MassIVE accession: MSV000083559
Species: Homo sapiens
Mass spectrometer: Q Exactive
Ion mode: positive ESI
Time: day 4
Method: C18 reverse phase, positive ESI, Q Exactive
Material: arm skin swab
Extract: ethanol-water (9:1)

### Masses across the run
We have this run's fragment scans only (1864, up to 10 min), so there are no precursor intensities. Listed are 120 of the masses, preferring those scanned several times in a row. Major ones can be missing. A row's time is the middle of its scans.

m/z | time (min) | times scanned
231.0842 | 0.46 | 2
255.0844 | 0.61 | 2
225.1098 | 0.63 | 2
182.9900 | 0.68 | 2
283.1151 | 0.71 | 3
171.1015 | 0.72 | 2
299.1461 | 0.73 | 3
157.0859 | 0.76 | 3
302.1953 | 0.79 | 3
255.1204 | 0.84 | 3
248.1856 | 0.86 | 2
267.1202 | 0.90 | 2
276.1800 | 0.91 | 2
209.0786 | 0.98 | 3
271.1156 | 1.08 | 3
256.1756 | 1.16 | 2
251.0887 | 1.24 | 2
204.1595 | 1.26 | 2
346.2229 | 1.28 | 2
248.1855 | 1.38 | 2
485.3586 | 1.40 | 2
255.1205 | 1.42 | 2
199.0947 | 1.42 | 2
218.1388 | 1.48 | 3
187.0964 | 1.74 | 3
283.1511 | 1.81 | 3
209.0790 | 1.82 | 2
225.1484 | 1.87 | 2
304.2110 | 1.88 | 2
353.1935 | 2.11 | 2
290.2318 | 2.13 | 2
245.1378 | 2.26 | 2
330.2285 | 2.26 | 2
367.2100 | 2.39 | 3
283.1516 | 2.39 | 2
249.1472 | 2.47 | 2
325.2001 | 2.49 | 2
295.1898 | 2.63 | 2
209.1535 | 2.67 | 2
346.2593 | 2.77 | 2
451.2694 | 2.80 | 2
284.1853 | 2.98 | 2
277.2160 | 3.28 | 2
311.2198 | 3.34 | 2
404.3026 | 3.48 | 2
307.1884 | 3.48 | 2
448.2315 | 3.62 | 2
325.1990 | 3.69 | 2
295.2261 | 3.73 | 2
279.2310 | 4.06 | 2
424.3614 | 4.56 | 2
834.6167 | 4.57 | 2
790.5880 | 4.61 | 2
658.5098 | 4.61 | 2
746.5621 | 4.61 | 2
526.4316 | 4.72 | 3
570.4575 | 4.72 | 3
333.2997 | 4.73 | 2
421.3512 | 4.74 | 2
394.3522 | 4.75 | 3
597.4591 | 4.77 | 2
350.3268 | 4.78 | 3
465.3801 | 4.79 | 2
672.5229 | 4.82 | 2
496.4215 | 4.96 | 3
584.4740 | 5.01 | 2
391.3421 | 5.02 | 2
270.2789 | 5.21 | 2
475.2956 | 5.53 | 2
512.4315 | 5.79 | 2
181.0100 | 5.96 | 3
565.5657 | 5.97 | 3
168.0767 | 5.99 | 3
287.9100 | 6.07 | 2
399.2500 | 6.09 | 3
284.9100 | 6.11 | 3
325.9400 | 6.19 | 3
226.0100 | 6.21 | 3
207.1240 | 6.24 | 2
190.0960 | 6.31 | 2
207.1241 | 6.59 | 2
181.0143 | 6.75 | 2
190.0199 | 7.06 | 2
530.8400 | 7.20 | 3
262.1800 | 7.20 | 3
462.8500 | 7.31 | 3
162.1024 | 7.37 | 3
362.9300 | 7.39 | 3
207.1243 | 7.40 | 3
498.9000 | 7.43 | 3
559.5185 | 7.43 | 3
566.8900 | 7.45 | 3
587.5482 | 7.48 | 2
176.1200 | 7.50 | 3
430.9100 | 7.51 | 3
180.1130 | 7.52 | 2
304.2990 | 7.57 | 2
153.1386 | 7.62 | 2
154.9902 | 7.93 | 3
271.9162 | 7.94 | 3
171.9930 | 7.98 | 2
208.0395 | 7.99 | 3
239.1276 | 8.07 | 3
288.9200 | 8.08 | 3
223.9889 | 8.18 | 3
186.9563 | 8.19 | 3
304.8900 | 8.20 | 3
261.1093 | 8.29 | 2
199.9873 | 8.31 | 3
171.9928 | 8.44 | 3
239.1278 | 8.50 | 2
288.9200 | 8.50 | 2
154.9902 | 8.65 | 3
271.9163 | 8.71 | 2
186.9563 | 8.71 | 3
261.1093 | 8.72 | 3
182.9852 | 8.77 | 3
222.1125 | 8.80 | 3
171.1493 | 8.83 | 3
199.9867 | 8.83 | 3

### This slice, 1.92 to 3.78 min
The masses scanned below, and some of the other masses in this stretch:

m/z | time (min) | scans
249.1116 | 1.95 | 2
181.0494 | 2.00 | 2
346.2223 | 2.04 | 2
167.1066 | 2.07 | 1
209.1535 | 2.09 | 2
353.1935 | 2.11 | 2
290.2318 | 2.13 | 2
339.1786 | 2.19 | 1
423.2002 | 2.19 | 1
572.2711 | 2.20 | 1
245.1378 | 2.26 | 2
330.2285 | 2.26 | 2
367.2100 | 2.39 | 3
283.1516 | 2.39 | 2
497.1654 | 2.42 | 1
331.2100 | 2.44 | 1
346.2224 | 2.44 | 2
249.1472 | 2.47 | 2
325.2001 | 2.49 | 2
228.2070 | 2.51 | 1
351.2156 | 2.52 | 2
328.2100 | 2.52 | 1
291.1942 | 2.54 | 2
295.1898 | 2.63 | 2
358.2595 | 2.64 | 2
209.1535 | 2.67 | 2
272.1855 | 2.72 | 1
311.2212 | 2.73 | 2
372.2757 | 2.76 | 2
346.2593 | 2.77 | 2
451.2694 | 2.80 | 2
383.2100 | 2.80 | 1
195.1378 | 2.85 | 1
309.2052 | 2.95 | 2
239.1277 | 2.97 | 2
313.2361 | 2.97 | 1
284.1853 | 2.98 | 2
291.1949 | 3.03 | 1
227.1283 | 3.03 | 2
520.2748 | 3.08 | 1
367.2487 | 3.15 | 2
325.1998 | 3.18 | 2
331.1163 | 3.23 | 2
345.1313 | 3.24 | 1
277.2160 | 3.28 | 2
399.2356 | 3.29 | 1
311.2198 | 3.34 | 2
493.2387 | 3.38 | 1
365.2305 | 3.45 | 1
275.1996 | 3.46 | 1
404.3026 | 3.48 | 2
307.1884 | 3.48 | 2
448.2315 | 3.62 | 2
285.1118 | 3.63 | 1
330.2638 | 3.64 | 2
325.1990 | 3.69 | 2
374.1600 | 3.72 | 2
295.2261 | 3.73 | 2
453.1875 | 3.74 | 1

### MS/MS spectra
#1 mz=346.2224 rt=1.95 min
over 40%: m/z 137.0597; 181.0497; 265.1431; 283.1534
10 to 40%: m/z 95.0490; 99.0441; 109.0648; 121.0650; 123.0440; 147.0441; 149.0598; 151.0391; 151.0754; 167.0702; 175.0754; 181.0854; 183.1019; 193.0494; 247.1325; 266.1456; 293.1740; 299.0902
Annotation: Ion C17H32NO6+, likely [M+NH4]+ of C17H28O6; structure open.
Fragment ions: 95.0490: C6H7O+; 99.0441: C5H7O2+; 109.0648: C7H9O+; 121.0650: C8H9O+; 123.0440: C7H7O2+; 137.0597: C8H9O2+; 147.0441: C9H7O2+; 149.0598: C9H9O2+; 151.0391: C8H7O3+; 151.0754: C9H11O2+; 167.0702: C9H11O3+; 175.0754: C11H11O2+; 181.0497: C9H9O4+; 181.0854: C10H13O3+; 183.1019: C10H15O3+; 247.1325: C15H19O3+; 265.1431: C15H21O4+; 283.1534: C15H23O5+; 293.1740: C17H25O4+ (2 H2O + NH3 lost)

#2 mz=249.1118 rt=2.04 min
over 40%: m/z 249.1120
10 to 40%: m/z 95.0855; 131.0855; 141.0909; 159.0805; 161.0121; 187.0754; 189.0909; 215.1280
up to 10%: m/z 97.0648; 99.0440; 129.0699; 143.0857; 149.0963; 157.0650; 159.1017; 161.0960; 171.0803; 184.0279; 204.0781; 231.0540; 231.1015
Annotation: Composition C14H17O4+; not identified further.
Fragment ions: 95.0855: C7H11+; 97.0648: C6H9O+; 99.0440: C5H7O2+; 129.0699: C10H9+; 131.0855: C10H11+; 141.0909: C8H13O2+; 143.0857: C11H11+; 149.0963: C10H13O+; 157.0650: C11H9O+ (C3H8O3 lost); 159.0805: C11H11O+ (C3H6O3 lost); 161.0960: C11H13O+ (C3H4O3 lost); 171.0803: C12H11O+ (C2H6O3 lost); 187.0754: C12H11O2+ (C2H6O2 lost); 189.0909: C12H13O2+ (C2H4O2 lost); 204.0781: C12H12O3+•; 231.1015: C14H15O3+ (H2O lost); 249.1120: precursor

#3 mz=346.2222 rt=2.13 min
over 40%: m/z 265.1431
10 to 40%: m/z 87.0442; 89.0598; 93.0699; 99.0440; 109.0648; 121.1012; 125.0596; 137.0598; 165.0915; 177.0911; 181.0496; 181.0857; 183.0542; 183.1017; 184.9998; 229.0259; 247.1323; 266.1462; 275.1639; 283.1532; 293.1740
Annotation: Ion C17H32NO6+, likely [M+NH4]+ of C17H28O6; structure open.
Fragment ions: 87.0442: C4H7O2+; 89.0598: C4H9O2+; 93.0699: C7H9+; 99.0440: C5H7O2+; 109.0648: C7H9O+; 121.1012: C9H13+; 125.0596: C7H9O2+; 137.0598: C8H9O2+; 165.0915: C10H13O2+; 177.0911: C11H13O2+; 181.0496: C9H9O4+; 181.0857: C10H13O3+; 183.1017: C10H15O3+; 247.1323: C15H19O3+; 265.1431: C15H21O4+; 275.1639: C17H23O3+; 283.1532: C15H23O5+; 293.1740: C17H25O4+ (2 H2O + NH3 lost)

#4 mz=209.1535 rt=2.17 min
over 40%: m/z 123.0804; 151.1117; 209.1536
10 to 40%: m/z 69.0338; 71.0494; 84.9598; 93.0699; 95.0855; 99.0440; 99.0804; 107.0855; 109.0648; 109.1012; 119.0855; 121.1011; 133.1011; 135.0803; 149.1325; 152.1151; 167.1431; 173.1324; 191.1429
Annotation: Composition C13H21O2+; not identified further.
Fragment ions: 69.0338: C4H5O+; 71.0494: C4H7O+; 93.0699: C7H9+; 95.0855: C7H11+; 99.0440: C5H7O2+; 99.0804: C6H11O+; 107.0855: C8H11+; 109.0648: C7H9O+; 109.1012: C8H13+; 119.0855: C9H11+ (C4H10O2 lost); 121.1011: C9H13+ (C4H8O2 lost); 123.0804: C8H11O+ (C5H10O lost); 133.1011: C10H13+ (C3H8O2 lost); 135.0803: C9H11O+ (C4H10O lost); 149.1325: C11H17+ (C2H4O2 lost); 151.1117: C10H15O+ (C3H6O lost); 167.1431: C11H19O+ (C2H2O lost); 173.1324: C13H17+ (2 H2O lost); 191.1429: C13H19O+ (H2O lost); 209.1536: precursor

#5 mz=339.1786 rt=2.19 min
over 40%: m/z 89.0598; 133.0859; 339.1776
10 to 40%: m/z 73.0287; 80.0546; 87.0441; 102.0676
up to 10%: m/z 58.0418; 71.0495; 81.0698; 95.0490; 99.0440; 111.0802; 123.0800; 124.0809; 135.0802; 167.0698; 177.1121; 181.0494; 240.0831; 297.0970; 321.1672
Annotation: Ion formula probably C16H28NaO6+. A better scan would help confirm this.
Fragment ions: 71.0495: C4H7O+; 73.0287: C3H5O2+; 87.0441: C4H7O2+; 89.0598: C4H9O2+; 99.0440: C5H7O2+; 111.0802: C7H11O+; 123.0800: C8H11O+; 133.0859: C6H13O3+; 177.1121: C8H17O4+; 181.0494: C9H9O4+; 321.1672: C16H26NaO5+ (H2O lost); 339.1776: precursor

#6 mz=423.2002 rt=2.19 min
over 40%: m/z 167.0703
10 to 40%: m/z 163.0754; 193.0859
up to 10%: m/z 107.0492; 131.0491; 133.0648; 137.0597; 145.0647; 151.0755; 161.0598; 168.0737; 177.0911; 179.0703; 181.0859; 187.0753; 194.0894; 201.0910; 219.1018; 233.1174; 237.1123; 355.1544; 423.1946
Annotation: [M+H]+ of C22H30O8; best candidate, uncertain: 5,5'-Dimethoxysecoisolariciresinol, COc1cc(CC(CO)C(CO)Cc2cc(OC)c(O)c(OC)c2)cc(OC)c1O.
Chance of each structure for C22H30O8 [M+H]+: 5,5'-Dimethoxysecoisolariciresinol, COc1cc(CC(CO)C(CO)Cc2cc(OC)c(O)c(OC)c2)cc(OC)c1O 0.56; COc1cc(CC(O)C(O)CC(O)CCc2cc(OC)c(O)c(OC)c2)ccc1O 0.04; not listed 0.40
Fragment ions: 107.0492: C7H7O+; 131.0491: C9H7O+; 161.0598: C10H9O2+; 163.0754: C10H11O2+; 167.0703: C9H11O3+; 181.0859: C10H13O3+; 193.0859: C11H13O3+

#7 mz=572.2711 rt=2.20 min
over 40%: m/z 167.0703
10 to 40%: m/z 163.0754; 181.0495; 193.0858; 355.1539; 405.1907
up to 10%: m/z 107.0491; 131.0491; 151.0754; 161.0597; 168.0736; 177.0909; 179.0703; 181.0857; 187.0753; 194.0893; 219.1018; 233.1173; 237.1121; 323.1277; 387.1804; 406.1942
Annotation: Tentatively Ssioriside, COc1cc(CC(CO)C(COC2OCC(O)C(O)C2O)Cc2cc(OC)c(O)c(OC)c2)cc(OC)c1O or a related isomer (C27H38O12, [M+NH4]+).
Fragment ions: 131.0491: C9H7O+; 151.0754: C9H11O2+; 161.0597: C10H9O2+; 163.0754: C10H11O2+; 167.0703: C9H11O3+; 179.0703: C10H11O3+; 181.0495: C9H9O4+; 181.0857: C10H13O3+; 193.0858: C11H13O3+; 233.1173: C14H17O3+; 237.1121: C13H17O4+; 405.1907: C22H29O7+

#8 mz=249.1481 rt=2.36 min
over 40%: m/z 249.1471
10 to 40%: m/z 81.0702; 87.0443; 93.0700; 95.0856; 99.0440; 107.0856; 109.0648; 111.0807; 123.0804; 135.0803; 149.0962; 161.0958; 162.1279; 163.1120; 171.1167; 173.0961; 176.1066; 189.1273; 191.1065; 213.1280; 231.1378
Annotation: Composition C15H21O3+; not identified further.
Fragment ions: 81.0702: C6H9+; 87.0443: C4H7O2+; 93.0700: C7H9+; 95.0856: C7H11+; 99.0440: C5H7O2+; 107.0856: C8H11+; 109.0648: C7H9O+; 111.0807: C7H11O+; 123.0804: C8H11O+; 135.0803: C9H11O+; 149.0962: C10H13O+; 161.0958: C11H13O+ (C4H8O2 lost); 163.1120: C11H15O+ (C4H6O2 lost); 171.1167: C13H15+ (C2H6O3 lost); 173.0961: C12H13O+ (C3H8O2 lost); 189.1273: C13H17O+ (C2H4O2 lost); 191.1065: C12H15O2+ (C3H6O lost); 213.1280: C15H17O+ (2 H2O lost); 231.1378: C15H19O2+ (H2O lost); 249.1471: precursor

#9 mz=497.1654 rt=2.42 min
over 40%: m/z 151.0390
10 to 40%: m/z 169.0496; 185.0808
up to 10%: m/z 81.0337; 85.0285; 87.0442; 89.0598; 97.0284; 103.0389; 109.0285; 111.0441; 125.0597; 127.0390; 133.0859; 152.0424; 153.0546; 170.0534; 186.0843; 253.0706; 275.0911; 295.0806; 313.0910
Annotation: Composition C23H29O12+; not identified further.
Fragment ions: 89.0598: C4H9O2+; 125.0597: C7H9O2+; 151.0390: C8H7O3+; 153.0546: C8H9O3+; 169.0496: C8H9O4+; 185.0808: C9H13O4+; 295.0806: C14H15O7+

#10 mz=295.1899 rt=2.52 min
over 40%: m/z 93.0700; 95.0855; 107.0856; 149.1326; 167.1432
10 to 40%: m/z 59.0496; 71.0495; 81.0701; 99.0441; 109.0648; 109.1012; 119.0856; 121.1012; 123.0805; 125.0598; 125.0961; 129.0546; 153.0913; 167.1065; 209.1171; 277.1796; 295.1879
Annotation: Composition C17H27O4+; not identified further.
Fragment ions: 59.0496: C3H7O+; 71.0495: C4H7O+; 81.0701: C6H9+; 93.0700: C7H9+; 95.0855: C7H11+; 99.0441: C5H7O2+; 107.0856: C8H11+; 109.0648: C7H9O+; 109.1012: C8H13+; 119.0856: C9H11+; 121.1012: C9H13+; 123.0805: C8H11O+; 125.0598: C7H9O2+; 125.0961: C8H13O+; 129.0546: C6H9O3+; 149.1326: C11H17+; 153.0913: C9H13O2+; 167.1065: C10H15O2+; 167.1432: C11H19O+; 209.1171: C12H17O3+ (C5H10O lost); 277.1796: C17H25O3+ (H2O lost); 295.1879: precursor

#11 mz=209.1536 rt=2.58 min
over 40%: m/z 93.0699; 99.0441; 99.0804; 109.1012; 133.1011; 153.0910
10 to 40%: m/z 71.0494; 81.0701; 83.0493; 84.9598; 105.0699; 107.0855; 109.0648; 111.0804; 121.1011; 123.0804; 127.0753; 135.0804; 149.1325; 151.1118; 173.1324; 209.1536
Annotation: Composition C13H21O2+; not identified further.
Fragment ions: 71.0494: C4H7O+; 81.0701: C6H9+; 83.0493: C5H7O+; 93.0699: C7H9+; 99.0441: C5H7O2+; 99.0804: C6H11O+; 105.0699: C8H9+; 107.0855: C8H11+; 109.0648: C7H9O+; 109.1012: C8H13+; 111.0804: C7H11O+ (C6H10O lost); 121.1011: C9H13+ (C4H8O2 lost); 123.0804: C8H11O+ (C5H10O lost); 127.0753: C7H11O2+ (C6H10 lost); 133.1011: C10H13+ (C3H8O2 lost); 135.0804: C9H11O+ (C4H10O lost); 149.1325: C11H17+ (C2H4O2 lost); 151.1118: C10H15O+ (C3H6O lost); 153.0910: C9H13O2+ (C4H8 lost); 173.1324: C13H17+ (2 H2O lost); 209.1536: precursor

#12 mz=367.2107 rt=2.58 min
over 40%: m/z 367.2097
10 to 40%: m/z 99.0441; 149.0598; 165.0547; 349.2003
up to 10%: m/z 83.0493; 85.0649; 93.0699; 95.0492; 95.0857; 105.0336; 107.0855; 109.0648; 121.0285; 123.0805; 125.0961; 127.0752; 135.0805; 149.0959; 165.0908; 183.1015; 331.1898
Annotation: Composition C20H31O6+; not identified further.
Fragment ions: 83.0493: C5H7O+; 85.0649: C5H9O+; 93.0699: C7H9+; 95.0492: C6H7O+; 95.0857: C7H11+; 99.0441: C5H7O2+; 105.0336: C7H5O+; 107.0855: C8H11+; 109.0648: C7H9O+; 121.0285: C7H5O2+; 123.0805: C8H11O+; 125.0961: C8H13O+; 127.0752: C7H11O2+; 135.0805: C9H11O+; 149.0598: C9H9O2+; 149.0959: C10H13O+; 165.0547: C9H9O3+; 165.0908: C10H13O2+; 183.1015: C10H15O3+; 331.1898: C20H27O4+ (2 H2O lost); 349.2003: C20H29O5+ (H2O lost); 367.2097: precursor

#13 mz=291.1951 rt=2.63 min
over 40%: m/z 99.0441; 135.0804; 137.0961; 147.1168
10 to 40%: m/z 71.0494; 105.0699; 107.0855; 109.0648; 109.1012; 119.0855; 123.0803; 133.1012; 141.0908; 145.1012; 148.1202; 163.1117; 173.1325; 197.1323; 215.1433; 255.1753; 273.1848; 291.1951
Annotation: Composition C18H27O3+; not identified further.
Fragment ions: 71.0494: C4H7O+; 99.0441: C5H7O2+; 105.0699: C8H9+; 107.0855: C8H11+; 109.0648: C7H9O+; 109.1012: C8H13+; 119.0855: C9H11+; 123.0803: C8H11O+; 133.1012: C10H13+; 135.0804: C9H11O+; 137.0961: C9H13O+; 141.0908: C8H13O2+; 145.1012: C11H13+; 147.1168: C11H15+; 163.1117: C11H15O+; 173.1325: C13H17+; 197.1323: C15H17+; 215.1433: C15H19O+ (C3H8O2 lost); 255.1753: C18H23O+ (2 H2O lost); 273.1848: C18H25O2+ (H2O lost); 291.1951: precursor

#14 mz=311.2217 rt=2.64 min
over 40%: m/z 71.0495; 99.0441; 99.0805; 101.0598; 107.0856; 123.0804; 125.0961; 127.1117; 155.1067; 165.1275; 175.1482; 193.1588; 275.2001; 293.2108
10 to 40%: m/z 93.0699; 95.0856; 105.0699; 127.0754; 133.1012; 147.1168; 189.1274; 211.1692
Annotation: Composition C18H31O4+; not identified further.
Fragment ions: 71.0495: C4H7O+; 93.0699: C7H9+; 95.0856: C7H11+; 99.0441: C5H7O2+; 99.0805: C6H11O+; 101.0598: C5H9O2+; 105.0699: C8H9+; 107.0856: C8H11+; 123.0804: C8H11O+; 125.0961: C8H13O+; 127.0754: C7H11O2+; 127.1117: C8H15O+; 133.1012: C10H13+; 147.1168: C11H15+; 155.1067: C9H15O2+; 165.1275: C11H17O+; 175.1482: C13H19+; 193.1588: C13H21O+; 211.1692: C13H23O2+; 275.2001: C18H27O2+ (2 H2O lost); 293.2108: C18H29O3+ (H2O lost)

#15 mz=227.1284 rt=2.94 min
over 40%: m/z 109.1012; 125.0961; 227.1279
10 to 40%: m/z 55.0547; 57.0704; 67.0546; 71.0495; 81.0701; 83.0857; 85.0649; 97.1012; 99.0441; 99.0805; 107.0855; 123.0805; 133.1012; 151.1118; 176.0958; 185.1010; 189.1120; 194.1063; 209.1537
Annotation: Composition C12H19O4+; not identified further. Possibly formed in the source.
Fragment ions: 55.0547: C4H7+; 57.0704: C4H9+; 67.0546: C5H7+; 71.0495: C4H7O+; 81.0701: C6H9+; 83.0857: C6H11+; 85.0649: C5H9O+; 97.1012: C7H13+; 99.0441: C5H7O2+; 99.0805: C6H11O+; 107.0855: C8H11+; 109.1012: C8H13+; 123.0805: C8H11O+; 125.0961: C8H13O+; 133.1012: C10H13+ (C2H6O4 lost); 151.1118: C10H15O+ (C2H4O3 lost); 189.1120: C9H17O4+ (C3H2 lost); 227.1279: precursor

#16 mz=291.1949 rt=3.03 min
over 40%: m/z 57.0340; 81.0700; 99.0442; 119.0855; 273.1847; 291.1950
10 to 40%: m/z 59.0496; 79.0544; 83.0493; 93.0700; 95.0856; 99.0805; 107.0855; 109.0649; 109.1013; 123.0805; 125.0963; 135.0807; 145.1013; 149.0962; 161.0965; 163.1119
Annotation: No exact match. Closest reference: FA 18:3;O2 ([M+H-H2O]+ 293.2111), shifted by -2.0157 (-H2). Ion formula C18H27O3+. The formula is firmer than the structure.
Fragment ions: 57.0340: C3H5O+; 79.0544: C6H7+; 81.0700: C6H9+; 83.0493: C5H7O+; 93.0700: C7H9+; 95.0856: C7H11+; 107.0855: C8H11+; 109.0649: C7H9O+; 109.1013: C8H13+; 119.0855: C9H11+; 123.0805: C8H11O+; 125.0963: C8H13O+; 135.0807: C9H11O+; 145.1013: C11H13+; 149.0962: C10H13O+; 161.0965: C11H13O+; 163.1119: C11H15O+; 273.1847: C18H25O2+ (H2O lost); 291.1950: precursor

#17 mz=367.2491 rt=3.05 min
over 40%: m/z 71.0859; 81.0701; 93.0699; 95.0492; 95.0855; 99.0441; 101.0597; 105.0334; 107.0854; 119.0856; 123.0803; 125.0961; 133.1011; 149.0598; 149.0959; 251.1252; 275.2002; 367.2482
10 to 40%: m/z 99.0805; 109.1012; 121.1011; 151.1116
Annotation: Composition C21H35O5+; not identified further.
Fragment ions: 71.0859: C5H11+; 81.0701: C6H9+; 93.0699: C7H9+; 95.0492: C6H7O+; 95.0855: C7H11+; 99.0441: C5H7O2+; 99.0805: C6H11O+; 101.0597: C5H9O2+; 105.0334: C7H5O+; 107.0854: C8H11+; 109.1012: C8H13+; 119.0856: C9H11+; 121.1011: C9H13+; 123.0803: C8H11O+; 125.0961: C8H13O+; 133.1011: C10H13+; 149.0598: C9H9O2+; 149.0959: C10H13O+; 151.1116: C10H15O+; 275.2002: C18H27O2+ (C3H8O3 lost); 367.2482: precursor

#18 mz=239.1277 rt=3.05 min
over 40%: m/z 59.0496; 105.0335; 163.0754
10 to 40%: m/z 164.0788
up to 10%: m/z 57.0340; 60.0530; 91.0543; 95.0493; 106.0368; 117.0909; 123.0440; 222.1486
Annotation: Ion C13H19O4+, likely [M+H]+ of C13H18O4; structure open.
Chance of each structure for C13H18O4 [M+H]+: 1-(1-hydroxypropan-2-yloxy)propan-2-yl benzoate, CC(CO)OCC(C)OC(=O)c1ccccc1 0.05; 3-(3-hydroxypropoxy)propyl benzoate, O=C(OCCCOCCCO)c1ccccc1 0.04; 1-(2-hydroxypropoxy)propan-2-yl benzoate, CC(O)COCC(C)OC(=O)c1ccccc1 0.03; not listed 0.88
Fragment ions: 57.0340: C3H5O+; 59.0496: C3H7O+; 105.0335: C7H5O+; 117.0909: C6H13O2+; 163.0754: C10H11O2+ (C3H8O2 lost)

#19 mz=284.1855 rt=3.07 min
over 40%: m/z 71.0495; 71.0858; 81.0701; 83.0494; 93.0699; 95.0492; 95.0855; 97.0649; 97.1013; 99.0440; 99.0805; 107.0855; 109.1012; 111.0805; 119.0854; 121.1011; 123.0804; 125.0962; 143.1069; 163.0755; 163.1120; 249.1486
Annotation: Composition C15H26NO4+; not identified further.
Fragment ions: 71.0495: C4H7O+; 71.0858: C5H11+; 81.0701: C6H9+; 83.0494: C5H7O+; 93.0699: C7H9+; 95.0492: C6H7O+; 95.0855: C7H11+; 97.0649: C6H9O+; 97.1013: C7H13+; 99.0440: C5H7O2+; 99.0805: C6H11O+; 107.0855: C8H11+; 109.1012: C8H13+; 111.0805: C7H11O+; 119.0854: C9H11+; 121.1011: C9H13+; 123.0804: C8H11O+; 125.0962: C8H13O+; 143.1069: C8H15O2+; 163.1120: C11H15O+; 249.1486: C15H21O3+ (H2O + NH3 lost)

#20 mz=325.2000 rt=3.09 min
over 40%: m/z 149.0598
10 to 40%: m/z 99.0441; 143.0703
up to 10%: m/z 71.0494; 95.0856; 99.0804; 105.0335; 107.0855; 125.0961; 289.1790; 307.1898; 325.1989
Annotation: Composition C18H29O5+; not identified further.
Fragment ions: 99.0441: C5H7O2+; 105.0335: C7H5O+; 143.0703: C7H11O3+; 149.0598: C9H9O2+; 325.1989: precursor

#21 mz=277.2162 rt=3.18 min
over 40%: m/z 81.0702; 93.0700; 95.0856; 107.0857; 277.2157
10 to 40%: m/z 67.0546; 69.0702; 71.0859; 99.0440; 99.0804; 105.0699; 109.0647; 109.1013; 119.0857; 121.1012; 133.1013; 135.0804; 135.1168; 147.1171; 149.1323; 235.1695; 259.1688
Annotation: Composition C18H29O2+; not identified further.
Fragment ions: 67.0546: C5H7+; 69.0702: C5H9+; 71.0859: C5H11+; 81.0702: C6H9+; 93.0700: C7H9+; 95.0856: C7H11+; 99.0440: C5H7O2+; 99.0804: C6H11O+; 105.0699: C8H9+; 107.0857: C8H11+; 109.0647: C7H9O+; 109.1013: C8H13+; 119.0857: C9H11+; 121.1012: C9H13+; 133.1013: C10H13+; 135.0804: C9H11O+; 135.1168: C10H15+; 147.1171: C11H15+; 149.1323: C11H17+; 235.1695: C15H23O2+ (C3H6 lost); 277.2157: precursor

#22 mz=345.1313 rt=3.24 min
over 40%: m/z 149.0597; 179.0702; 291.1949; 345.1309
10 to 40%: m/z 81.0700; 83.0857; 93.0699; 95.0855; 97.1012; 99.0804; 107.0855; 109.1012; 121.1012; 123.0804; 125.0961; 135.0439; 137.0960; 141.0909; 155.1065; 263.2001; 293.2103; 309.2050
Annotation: Composition C17H22NaO6+; not identified further. This ion alone may not settle the call.
Fragment ions: 81.0700: C6H9+; 83.0857: C6H11+; 93.0699: C7H9+; 95.0855: C7H11+; 97.1012: C7H13+; 99.0804: C6H11O+; 107.0855: C8H11+; 109.1012: C8H13+; 121.1012: C9H13+; 123.0804: C8H11O+; 125.0961: C8H13O+; 135.0439: C8H7O2+; 137.0960: C9H13O+; 141.0909: C8H13O2+; 149.0597: C9H9O2+; 155.1065: C9H15O2+; 179.0702: C10H11O3+; 345.1309: precursor

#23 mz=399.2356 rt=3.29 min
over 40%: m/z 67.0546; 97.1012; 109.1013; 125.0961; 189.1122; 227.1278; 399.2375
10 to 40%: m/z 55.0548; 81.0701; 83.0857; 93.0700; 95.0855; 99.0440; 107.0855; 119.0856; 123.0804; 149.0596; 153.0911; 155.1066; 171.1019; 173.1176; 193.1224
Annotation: Composition C21H35O7+; not identified further.
Fragment ions: 55.0548: C4H7+; 67.0546: C5H7+; 81.0701: C6H9+; 83.0857: C6H11+; 93.0700: C7H9+; 95.0855: C7H11+; 97.1012: C7H13+; 99.0440: C5H7O2+; 107.0855: C8H11+; 109.1013: C8H13+; 119.0856: C9H11+; 123.0804: C8H11O+; 125.0961: C8H13O+; 149.0596: C9H9O2+; 153.0911: C9H13O2+; 155.1066: C9H15O2+; 171.1019: C9H15O3+; 173.1176: C9H17O3+; 189.1122: C9H17O4+; 193.1224: C12H17O2+; 227.1278: C12H19O4+; 399.2375: precursor

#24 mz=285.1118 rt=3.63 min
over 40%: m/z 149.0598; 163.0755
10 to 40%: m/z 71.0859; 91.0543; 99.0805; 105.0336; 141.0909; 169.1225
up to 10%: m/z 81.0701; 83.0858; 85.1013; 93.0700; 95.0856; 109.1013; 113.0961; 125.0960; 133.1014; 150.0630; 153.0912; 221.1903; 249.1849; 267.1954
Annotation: Ion C17H17O4+, likely [M+H]+ of C17H16O4; structure open.
Chance of each structure for C17H16O4 [M+H]+: 2-(2-phenylacetyl)oxyethyl benzoate, O=C(Cc1ccccc1)OCCOC(=O)c1ccccc1 0.51; not listed 0.49
Fragment ions: 71.0859: C5H11+; 81.0701: C6H9+; 83.0858: C6H11+; 91.0543: C7H7+; 93.0700: C7H9+; 95.0856: C7H11+; 99.0805: C6H11O+; 105.0336: C7H5O+; 133.1014: C10H13+; 149.0598: C9H9O2+; 153.0912: C9H13O2+; 163.0755: C10H11O2+

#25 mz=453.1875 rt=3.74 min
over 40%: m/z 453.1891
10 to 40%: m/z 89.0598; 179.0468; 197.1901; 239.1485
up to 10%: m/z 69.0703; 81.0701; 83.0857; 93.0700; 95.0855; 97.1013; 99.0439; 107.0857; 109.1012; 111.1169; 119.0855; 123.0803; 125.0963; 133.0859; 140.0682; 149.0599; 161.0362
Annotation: Ion C24H30NaO7+, likely [M+Na]+ of C24H30O7; structure open. This ion alone may not settle the call.
Fragment ions: 69.0703: C5H9+; 81.0701: C6H9+; 83.0857: C6H11+; 93.0700: C7H9+; 95.0855: C7H11+; 97.1013: C7H13+; 99.0439: C5H7O2+; 107.0857: C8H11+; 109.1012: C8H13+; 111.1169: C8H15+; 119.0855: C9H11+; 123.0803: C8H11O+; 125.0963: C8H13O+; 149.0599: C9H9O2+; 179.0468: C11H8NaO+; 197.1901: C13H25O+; 239.1485: C10H23O6+; 453.1891: precursor

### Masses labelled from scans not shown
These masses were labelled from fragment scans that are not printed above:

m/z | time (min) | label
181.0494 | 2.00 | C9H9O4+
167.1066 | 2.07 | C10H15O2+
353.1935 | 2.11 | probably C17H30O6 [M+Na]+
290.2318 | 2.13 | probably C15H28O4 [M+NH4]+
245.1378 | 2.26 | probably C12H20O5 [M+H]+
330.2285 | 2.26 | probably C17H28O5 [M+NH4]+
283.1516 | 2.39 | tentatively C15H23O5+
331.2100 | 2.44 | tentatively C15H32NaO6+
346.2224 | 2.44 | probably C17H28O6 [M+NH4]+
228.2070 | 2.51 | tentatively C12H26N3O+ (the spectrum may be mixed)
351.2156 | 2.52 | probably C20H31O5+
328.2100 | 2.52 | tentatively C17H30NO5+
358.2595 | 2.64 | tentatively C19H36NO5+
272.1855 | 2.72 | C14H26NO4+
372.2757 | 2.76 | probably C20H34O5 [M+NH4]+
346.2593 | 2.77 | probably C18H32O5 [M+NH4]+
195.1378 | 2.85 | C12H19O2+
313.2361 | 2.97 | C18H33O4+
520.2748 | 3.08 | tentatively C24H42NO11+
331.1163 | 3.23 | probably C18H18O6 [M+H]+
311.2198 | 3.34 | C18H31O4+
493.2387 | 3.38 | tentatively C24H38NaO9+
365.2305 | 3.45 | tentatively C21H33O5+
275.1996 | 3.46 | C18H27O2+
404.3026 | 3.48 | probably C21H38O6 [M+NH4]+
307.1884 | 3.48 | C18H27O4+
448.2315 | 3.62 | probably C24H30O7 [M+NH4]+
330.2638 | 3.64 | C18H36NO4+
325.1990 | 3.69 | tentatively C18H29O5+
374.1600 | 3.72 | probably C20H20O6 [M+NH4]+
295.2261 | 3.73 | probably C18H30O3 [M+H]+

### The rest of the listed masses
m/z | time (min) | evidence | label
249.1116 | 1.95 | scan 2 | C14H17O4+
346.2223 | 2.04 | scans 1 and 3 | probably C17H28O6 [M+NH4]+
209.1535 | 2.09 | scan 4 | C13H21O2+
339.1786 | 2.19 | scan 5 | tentatively C16H28NaO6+
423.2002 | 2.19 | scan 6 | tentatively 5,5'-Dimethoxysecoisolariciresinol, C22H30O8 [M+H]+
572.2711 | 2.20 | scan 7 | tentatively Ssioriside or an isomer, C27H38O12 [M+NH4]+
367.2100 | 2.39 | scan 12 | C20H31O6+
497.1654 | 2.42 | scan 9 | C23H29O12+
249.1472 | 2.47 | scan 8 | C15H21O3+
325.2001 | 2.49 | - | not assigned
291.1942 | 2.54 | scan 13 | C18H27O3+
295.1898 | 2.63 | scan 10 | C17H27O4+
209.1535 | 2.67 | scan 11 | C13H21O2+
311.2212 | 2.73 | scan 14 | C18H31O4+
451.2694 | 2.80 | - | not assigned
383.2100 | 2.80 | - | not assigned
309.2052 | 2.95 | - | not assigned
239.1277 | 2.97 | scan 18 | probably C13H18O4 [M+H]+
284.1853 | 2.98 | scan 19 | C15H26NO4+
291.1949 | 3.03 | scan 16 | C18H27O3+
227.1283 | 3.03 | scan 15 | C12H19O4+
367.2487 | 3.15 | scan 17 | C21H35O5+
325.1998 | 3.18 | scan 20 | C18H29O5+
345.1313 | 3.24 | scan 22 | probably C17H22NaO6+
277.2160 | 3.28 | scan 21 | C18H29O2+
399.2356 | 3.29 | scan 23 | C21H35O7+
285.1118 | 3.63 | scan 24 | probably C17H16O4 [M+H]+
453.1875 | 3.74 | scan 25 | probably C24H30O7 [M+Na]+